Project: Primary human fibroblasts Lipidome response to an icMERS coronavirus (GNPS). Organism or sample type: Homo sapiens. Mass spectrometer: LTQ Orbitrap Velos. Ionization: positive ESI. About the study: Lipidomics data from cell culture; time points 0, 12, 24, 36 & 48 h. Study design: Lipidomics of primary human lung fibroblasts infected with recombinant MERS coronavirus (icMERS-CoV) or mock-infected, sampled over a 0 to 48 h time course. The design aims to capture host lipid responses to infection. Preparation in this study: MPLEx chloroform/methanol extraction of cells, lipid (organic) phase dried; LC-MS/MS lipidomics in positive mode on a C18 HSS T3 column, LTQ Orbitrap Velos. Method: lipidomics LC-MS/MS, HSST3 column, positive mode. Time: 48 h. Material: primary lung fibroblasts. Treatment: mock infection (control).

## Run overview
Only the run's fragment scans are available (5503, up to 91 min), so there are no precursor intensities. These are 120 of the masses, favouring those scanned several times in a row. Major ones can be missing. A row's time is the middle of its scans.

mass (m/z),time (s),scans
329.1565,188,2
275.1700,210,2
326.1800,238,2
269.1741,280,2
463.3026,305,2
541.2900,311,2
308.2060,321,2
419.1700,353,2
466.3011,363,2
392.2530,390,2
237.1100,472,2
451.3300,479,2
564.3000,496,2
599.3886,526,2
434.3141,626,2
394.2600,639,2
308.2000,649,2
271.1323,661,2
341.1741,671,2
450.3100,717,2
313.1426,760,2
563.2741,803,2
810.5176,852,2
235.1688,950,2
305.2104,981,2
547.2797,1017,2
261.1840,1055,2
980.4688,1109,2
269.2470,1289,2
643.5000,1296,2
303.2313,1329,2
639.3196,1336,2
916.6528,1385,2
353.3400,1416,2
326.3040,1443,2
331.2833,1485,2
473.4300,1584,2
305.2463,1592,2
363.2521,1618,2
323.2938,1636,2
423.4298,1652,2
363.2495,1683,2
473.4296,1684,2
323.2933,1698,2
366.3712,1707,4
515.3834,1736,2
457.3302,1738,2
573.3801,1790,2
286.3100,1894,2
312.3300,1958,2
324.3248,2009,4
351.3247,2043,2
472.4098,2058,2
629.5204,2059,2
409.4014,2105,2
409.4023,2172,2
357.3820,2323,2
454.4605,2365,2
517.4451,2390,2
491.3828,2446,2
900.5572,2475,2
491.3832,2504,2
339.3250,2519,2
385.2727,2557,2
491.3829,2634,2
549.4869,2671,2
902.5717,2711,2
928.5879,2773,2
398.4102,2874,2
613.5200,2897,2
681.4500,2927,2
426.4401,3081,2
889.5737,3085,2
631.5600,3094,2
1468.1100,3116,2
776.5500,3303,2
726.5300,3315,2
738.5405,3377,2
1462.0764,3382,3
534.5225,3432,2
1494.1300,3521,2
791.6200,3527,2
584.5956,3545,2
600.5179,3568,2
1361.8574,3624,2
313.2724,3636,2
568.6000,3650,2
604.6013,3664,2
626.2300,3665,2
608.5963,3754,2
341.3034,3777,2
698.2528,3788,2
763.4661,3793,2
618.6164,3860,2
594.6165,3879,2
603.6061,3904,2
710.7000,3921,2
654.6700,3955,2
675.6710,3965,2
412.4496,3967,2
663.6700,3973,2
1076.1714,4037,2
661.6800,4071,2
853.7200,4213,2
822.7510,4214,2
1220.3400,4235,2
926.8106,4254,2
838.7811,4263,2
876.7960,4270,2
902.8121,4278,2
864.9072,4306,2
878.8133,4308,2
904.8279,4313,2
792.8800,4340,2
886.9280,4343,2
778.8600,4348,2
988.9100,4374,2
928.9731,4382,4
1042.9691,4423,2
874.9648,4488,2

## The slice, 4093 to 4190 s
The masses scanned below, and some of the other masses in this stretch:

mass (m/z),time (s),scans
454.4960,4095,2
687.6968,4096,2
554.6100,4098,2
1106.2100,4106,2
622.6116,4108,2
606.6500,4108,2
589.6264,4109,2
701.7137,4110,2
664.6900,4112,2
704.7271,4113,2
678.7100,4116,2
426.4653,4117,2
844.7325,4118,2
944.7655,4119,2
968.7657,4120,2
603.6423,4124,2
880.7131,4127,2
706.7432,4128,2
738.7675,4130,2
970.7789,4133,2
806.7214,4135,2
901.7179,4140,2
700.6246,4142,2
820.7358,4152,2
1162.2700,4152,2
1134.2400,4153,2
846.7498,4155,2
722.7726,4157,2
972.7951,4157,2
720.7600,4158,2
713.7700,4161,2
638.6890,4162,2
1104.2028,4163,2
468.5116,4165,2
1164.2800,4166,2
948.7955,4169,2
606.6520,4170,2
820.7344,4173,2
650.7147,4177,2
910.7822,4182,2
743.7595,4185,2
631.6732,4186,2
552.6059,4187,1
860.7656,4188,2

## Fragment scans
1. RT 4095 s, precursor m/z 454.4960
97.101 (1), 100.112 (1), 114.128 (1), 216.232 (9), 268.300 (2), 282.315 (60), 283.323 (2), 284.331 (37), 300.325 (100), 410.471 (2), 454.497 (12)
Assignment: C30H64NO+; most likely C30H64NO as [M]+. No structure assigned.
Peaks: 216.232: C13H30NO+; 282.315: C19H40N+; 284.331: C19H42N+; 300.325: C19H42NO+; 454.497: C30H64NO+ precursor

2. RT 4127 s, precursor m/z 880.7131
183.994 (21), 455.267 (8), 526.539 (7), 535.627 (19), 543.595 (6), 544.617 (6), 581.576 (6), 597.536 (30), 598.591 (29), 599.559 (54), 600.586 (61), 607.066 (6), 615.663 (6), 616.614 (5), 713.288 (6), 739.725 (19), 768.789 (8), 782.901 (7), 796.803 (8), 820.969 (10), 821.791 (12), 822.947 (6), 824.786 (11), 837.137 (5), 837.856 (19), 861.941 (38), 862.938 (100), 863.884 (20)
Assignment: The ion is C52H99NO7P+. A better scan would help confirm this.

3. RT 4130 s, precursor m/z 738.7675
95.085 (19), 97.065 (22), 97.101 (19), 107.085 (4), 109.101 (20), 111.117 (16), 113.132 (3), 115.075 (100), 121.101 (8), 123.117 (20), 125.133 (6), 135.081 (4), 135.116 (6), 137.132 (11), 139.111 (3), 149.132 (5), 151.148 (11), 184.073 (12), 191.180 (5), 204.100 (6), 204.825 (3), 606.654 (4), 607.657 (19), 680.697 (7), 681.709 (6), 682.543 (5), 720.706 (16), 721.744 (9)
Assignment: Formula candidates: C48H100NO3+, score 0.74. Assuming C48H100NO3+: peaks explained: 721.744 C48H97O3+, 681.709 C45H93O3+, 606.654 C41H84NO+, 191.180 C14H23+, 151.148 C11H19+, 149.132 C11H17+, 137.132 C10H17+, 135.116 C10H15+, 125.133 C9H17+, 123.117 C9H15+, 121.101 C9H13+, 115.075 C6H11O2+, 111.117 C8H15+, 109.101 C8H13+, 97.101 C7H13+, 97.065 C6H9O+, 95.085 C7H11+. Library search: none.

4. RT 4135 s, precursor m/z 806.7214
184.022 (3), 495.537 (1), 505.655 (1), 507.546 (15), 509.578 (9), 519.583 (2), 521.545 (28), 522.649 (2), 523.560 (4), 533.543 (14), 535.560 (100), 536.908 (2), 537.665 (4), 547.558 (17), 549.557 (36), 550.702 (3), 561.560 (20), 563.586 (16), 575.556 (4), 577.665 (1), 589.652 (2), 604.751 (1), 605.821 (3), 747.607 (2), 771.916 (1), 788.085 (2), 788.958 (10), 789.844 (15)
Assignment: The ion is C50H96NO6+. A better scan would help confirm this.

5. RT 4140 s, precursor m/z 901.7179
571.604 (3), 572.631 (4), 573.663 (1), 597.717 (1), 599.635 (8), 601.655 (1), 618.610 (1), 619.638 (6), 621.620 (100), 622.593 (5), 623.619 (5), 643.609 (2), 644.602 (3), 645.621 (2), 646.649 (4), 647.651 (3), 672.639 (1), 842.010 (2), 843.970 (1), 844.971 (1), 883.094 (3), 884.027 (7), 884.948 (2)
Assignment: Best ion formula, uncertain: C57H98NaO6+.
Peaks: 619.638: C42H83O2+; 621.620: C41H81O3+

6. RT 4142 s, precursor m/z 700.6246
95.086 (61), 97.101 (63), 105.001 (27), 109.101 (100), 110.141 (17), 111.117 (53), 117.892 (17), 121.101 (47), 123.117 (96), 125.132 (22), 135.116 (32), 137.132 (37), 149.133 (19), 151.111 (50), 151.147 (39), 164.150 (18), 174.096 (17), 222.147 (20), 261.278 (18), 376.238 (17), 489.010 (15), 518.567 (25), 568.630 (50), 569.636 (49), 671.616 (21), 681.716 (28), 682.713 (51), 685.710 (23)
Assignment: By mass alone: 151.147 C11H19+, 149.133 C11H17+, 137.132 C10H17+, 135.116 C10H15+, 125.132 C9H17+, 123.117 C9H15+, 121.101 C9H13+, 111.117 C8H15+, 109.101 C8H13+, 97.101 C7H13+, 95.086 C7H11+. Formula candidates: C45H82NO4+, score 0.10. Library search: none.

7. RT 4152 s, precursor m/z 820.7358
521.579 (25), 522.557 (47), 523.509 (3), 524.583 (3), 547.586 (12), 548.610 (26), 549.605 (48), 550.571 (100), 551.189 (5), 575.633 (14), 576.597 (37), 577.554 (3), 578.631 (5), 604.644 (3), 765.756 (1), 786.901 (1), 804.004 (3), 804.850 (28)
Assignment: Best ion formula, uncertain: C51H98NO6+.

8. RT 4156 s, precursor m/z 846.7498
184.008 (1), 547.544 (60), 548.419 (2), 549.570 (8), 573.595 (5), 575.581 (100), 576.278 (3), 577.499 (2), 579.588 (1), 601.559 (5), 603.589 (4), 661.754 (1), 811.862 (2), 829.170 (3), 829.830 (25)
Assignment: The ion is C53H100NO6+. A better scan would help confirm this.

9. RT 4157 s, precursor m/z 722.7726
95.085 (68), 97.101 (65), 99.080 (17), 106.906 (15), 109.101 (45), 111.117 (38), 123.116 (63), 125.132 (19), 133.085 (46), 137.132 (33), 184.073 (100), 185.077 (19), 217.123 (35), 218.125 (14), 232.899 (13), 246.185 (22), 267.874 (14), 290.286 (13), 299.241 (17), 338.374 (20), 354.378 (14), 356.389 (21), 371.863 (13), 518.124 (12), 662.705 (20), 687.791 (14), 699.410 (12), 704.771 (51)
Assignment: By mass alone: 137.132 C10H17+, 125.132 C9H17+, 123.116 C9H15+, 111.117 C8H15+, 109.101 C8H13+, 99.080 C6H11O+, 97.101 C7H13+, 95.085 C7H11+. No confident formula. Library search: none.

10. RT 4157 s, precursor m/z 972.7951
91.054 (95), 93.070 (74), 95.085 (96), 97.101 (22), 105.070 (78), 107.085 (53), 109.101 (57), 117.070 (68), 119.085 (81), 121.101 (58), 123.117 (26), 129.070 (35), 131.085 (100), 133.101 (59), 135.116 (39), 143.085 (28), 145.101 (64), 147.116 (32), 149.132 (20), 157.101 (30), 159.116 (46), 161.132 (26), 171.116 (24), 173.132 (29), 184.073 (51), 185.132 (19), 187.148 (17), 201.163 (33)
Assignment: Lipid TG 60:10 (C63H102O6, [M+NH4]+), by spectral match. Belongs to triacylglycerol.
Peaks: 91.054: C7H7+; 93.070: C7H9+; 95.085: C7H11+; 97.101: C7H13+; 105.070: C8H9+; 107.085: C8H11+; 109.101: C8H13+; 117.070: C9H9+; 119.085: C9H11+; 121.101: C9H13+; 123.117: C9H15+; 129.070: C10H9+; 131.085: C10H11+; 133.101: C10H13+; 135.116: C10H15+; 143.085: C11H11+; 145.101: C11H13+; 147.116: C11H15+; 149.132: C11H17+; 157.101: C12H13+; 159.116: C12H15+; 161.132: C12H17+; 171.116: C13H15+; 173.132: C13H17+; 185.132: C14H17+; 187.148: C14H19+; 201.163: C15H21+

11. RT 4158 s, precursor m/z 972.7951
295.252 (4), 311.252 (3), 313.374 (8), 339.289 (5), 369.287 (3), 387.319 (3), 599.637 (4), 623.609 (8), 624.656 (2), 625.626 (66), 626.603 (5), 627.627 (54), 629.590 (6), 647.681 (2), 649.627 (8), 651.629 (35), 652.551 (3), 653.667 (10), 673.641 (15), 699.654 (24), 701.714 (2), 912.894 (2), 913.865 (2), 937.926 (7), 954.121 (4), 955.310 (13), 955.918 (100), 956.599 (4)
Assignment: Best ion formula, uncertain: C63H106NO6+. Class: Glycerolipids.
Peaks: 339.289: C21H39O3+; 623.609: C44H79O+; 625.626: C44H81O+; 627.627: C40H83O4+; 649.627: C46H81O+; 651.629: C42H83O4+; 699.654: C46H85NO3+•

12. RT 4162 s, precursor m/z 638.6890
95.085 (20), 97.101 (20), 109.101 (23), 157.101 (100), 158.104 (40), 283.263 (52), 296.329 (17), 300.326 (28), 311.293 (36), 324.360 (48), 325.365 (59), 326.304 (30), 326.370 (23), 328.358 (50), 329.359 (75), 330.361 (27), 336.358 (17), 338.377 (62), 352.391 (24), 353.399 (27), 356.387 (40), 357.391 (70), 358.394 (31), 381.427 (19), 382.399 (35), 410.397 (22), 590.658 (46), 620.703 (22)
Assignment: By mass alone: 157.101 C12H13+, 109.101 C8H13+, 97.101 C7H13+, 95.085 C7H11+. No confident formula. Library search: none.

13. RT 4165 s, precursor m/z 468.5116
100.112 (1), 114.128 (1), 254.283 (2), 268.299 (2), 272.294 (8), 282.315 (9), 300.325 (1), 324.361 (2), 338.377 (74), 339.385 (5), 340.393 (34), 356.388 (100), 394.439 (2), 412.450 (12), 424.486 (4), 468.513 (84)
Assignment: C31H66NO+; most likely C31H66NO as [M]+. No structure assigned.
Peaks: 272.294: C17H38NO+; 282.315: C19H40N+; 338.377: C23H48N+; 340.393: C23H50N+; 356.388: C23H50NO+; 412.450: C27H58NO+ (C4H8 lost); 424.486: C29H62N+ (C2H4O lost); 468.513: C31H66NO+ precursor

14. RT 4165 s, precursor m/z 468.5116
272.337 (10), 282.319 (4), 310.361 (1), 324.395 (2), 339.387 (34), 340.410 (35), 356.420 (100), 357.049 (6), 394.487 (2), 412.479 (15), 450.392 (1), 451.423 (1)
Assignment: The ion is C31H66NO+. A better scan would help confirm this. Some main peaks are unassigned, so the spectrum may be mixed.

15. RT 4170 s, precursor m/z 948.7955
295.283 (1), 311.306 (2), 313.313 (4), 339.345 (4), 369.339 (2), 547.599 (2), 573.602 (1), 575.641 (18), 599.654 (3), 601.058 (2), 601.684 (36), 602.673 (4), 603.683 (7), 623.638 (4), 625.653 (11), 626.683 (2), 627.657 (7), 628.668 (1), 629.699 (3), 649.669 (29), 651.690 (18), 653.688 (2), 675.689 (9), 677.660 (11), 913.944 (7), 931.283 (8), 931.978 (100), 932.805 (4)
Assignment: Best ion formula, uncertain: C61H106NO6+.

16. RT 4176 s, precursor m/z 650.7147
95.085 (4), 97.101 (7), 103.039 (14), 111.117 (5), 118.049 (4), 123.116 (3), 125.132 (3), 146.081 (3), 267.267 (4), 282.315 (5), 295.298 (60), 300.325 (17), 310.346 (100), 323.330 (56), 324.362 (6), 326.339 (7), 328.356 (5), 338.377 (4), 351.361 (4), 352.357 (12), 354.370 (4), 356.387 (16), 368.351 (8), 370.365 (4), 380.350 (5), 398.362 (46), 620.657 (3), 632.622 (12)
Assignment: By mass alone: 111.117 C8H15+, 103.039 C4H7O3+, 97.101 C7H13+. Formula candidates: C44H92NO+, score 0.35. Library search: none.

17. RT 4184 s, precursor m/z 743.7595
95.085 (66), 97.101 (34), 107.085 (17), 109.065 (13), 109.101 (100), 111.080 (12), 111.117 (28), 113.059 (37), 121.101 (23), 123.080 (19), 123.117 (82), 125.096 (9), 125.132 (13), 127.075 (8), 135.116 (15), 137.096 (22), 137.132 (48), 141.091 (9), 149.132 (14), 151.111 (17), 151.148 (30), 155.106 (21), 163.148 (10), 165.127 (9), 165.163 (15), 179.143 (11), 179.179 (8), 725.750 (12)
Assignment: Best formula C51H98O2 as [M+H]+; not identified further.
Peaks: 95.085: C7H11+; 97.101: C7H13+; 107.085: C8H11+; 109.065: C7H9O+; 109.101: C8H13+; 111.080: C7H11O+; 111.117: C8H15+; 113.059: C6H9O2+; 121.101: C9H13+; 123.080: C8H11O+; 123.117: C9H15+; 125.096: C8H13O+; 125.132: C9H17+; 127.075: C7H11O2+; 135.116: C10H15+; 137.096: C9H13O+; 137.132: C10H17+; 141.091: C8H13O2+; 149.132: C11H17+; 151.111: C10H15O+; 151.148: C11H19+; 155.106: C9H15O2+; 163.148: C12H19+; 165.127: C11H17O+; 165.163: C12H21+; 179.143: C12H19O+; 179.179: C13H23+; 725.750: C51H97O+ (H2O lost)

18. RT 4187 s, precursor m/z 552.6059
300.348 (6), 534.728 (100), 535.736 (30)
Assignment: Best ion formula, uncertain: C37H78NO+.

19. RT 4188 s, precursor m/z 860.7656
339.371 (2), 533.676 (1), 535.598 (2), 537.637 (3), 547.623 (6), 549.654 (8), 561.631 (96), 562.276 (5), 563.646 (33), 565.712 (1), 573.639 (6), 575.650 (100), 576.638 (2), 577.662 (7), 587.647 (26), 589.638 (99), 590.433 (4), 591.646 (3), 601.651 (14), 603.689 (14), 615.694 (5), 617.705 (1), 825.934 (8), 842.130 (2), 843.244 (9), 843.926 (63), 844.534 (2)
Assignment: Best ion formula, uncertain: C54H102NO6+.
Peaks: 561.631: C40H81+; 563.646: C40H83+; 575.650: C41H83+; 577.662: C41H85+; 587.647: C42H83+

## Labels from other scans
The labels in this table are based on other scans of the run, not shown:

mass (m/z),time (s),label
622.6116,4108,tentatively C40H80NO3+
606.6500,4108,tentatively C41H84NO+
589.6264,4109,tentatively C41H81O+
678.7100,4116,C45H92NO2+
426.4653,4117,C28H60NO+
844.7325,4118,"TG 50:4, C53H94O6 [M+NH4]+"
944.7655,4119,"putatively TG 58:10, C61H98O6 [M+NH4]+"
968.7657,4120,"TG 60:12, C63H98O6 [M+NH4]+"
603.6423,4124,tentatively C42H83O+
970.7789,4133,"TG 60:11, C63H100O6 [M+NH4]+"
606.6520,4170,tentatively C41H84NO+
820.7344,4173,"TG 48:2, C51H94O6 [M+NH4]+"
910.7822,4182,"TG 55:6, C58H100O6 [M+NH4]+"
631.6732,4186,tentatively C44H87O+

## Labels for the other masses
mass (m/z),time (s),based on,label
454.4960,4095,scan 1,probably C30H64NO [M]+
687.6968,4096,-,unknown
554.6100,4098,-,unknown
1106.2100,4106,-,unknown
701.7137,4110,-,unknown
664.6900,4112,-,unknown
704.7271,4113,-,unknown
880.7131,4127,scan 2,probably C52H99NO7P+
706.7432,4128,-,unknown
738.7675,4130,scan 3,unknown
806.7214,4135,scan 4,probably C50H96NO6+
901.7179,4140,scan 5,tentatively C57H98NaO6+
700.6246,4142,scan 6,unknown
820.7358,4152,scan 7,tentatively C51H98NO6+
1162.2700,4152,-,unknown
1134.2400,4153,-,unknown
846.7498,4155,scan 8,probably C53H100NO6+
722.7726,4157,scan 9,unknown
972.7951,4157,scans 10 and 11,"putatively TG 60:10, C63H102O6 [M+NH4]+"
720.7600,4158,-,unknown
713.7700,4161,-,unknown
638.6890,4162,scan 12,unknown
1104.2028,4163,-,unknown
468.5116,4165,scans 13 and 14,probably C31H66NO [M]+
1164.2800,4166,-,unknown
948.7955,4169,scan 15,tentatively C61H106NO6+
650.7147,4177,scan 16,unknown
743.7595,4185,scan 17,probably C51H98O2 [M+H]+
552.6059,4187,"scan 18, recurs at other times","tentatively C37H78NO+ (perhaps background, or a peak's tail)"
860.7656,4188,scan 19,tentatively C54H102NO6+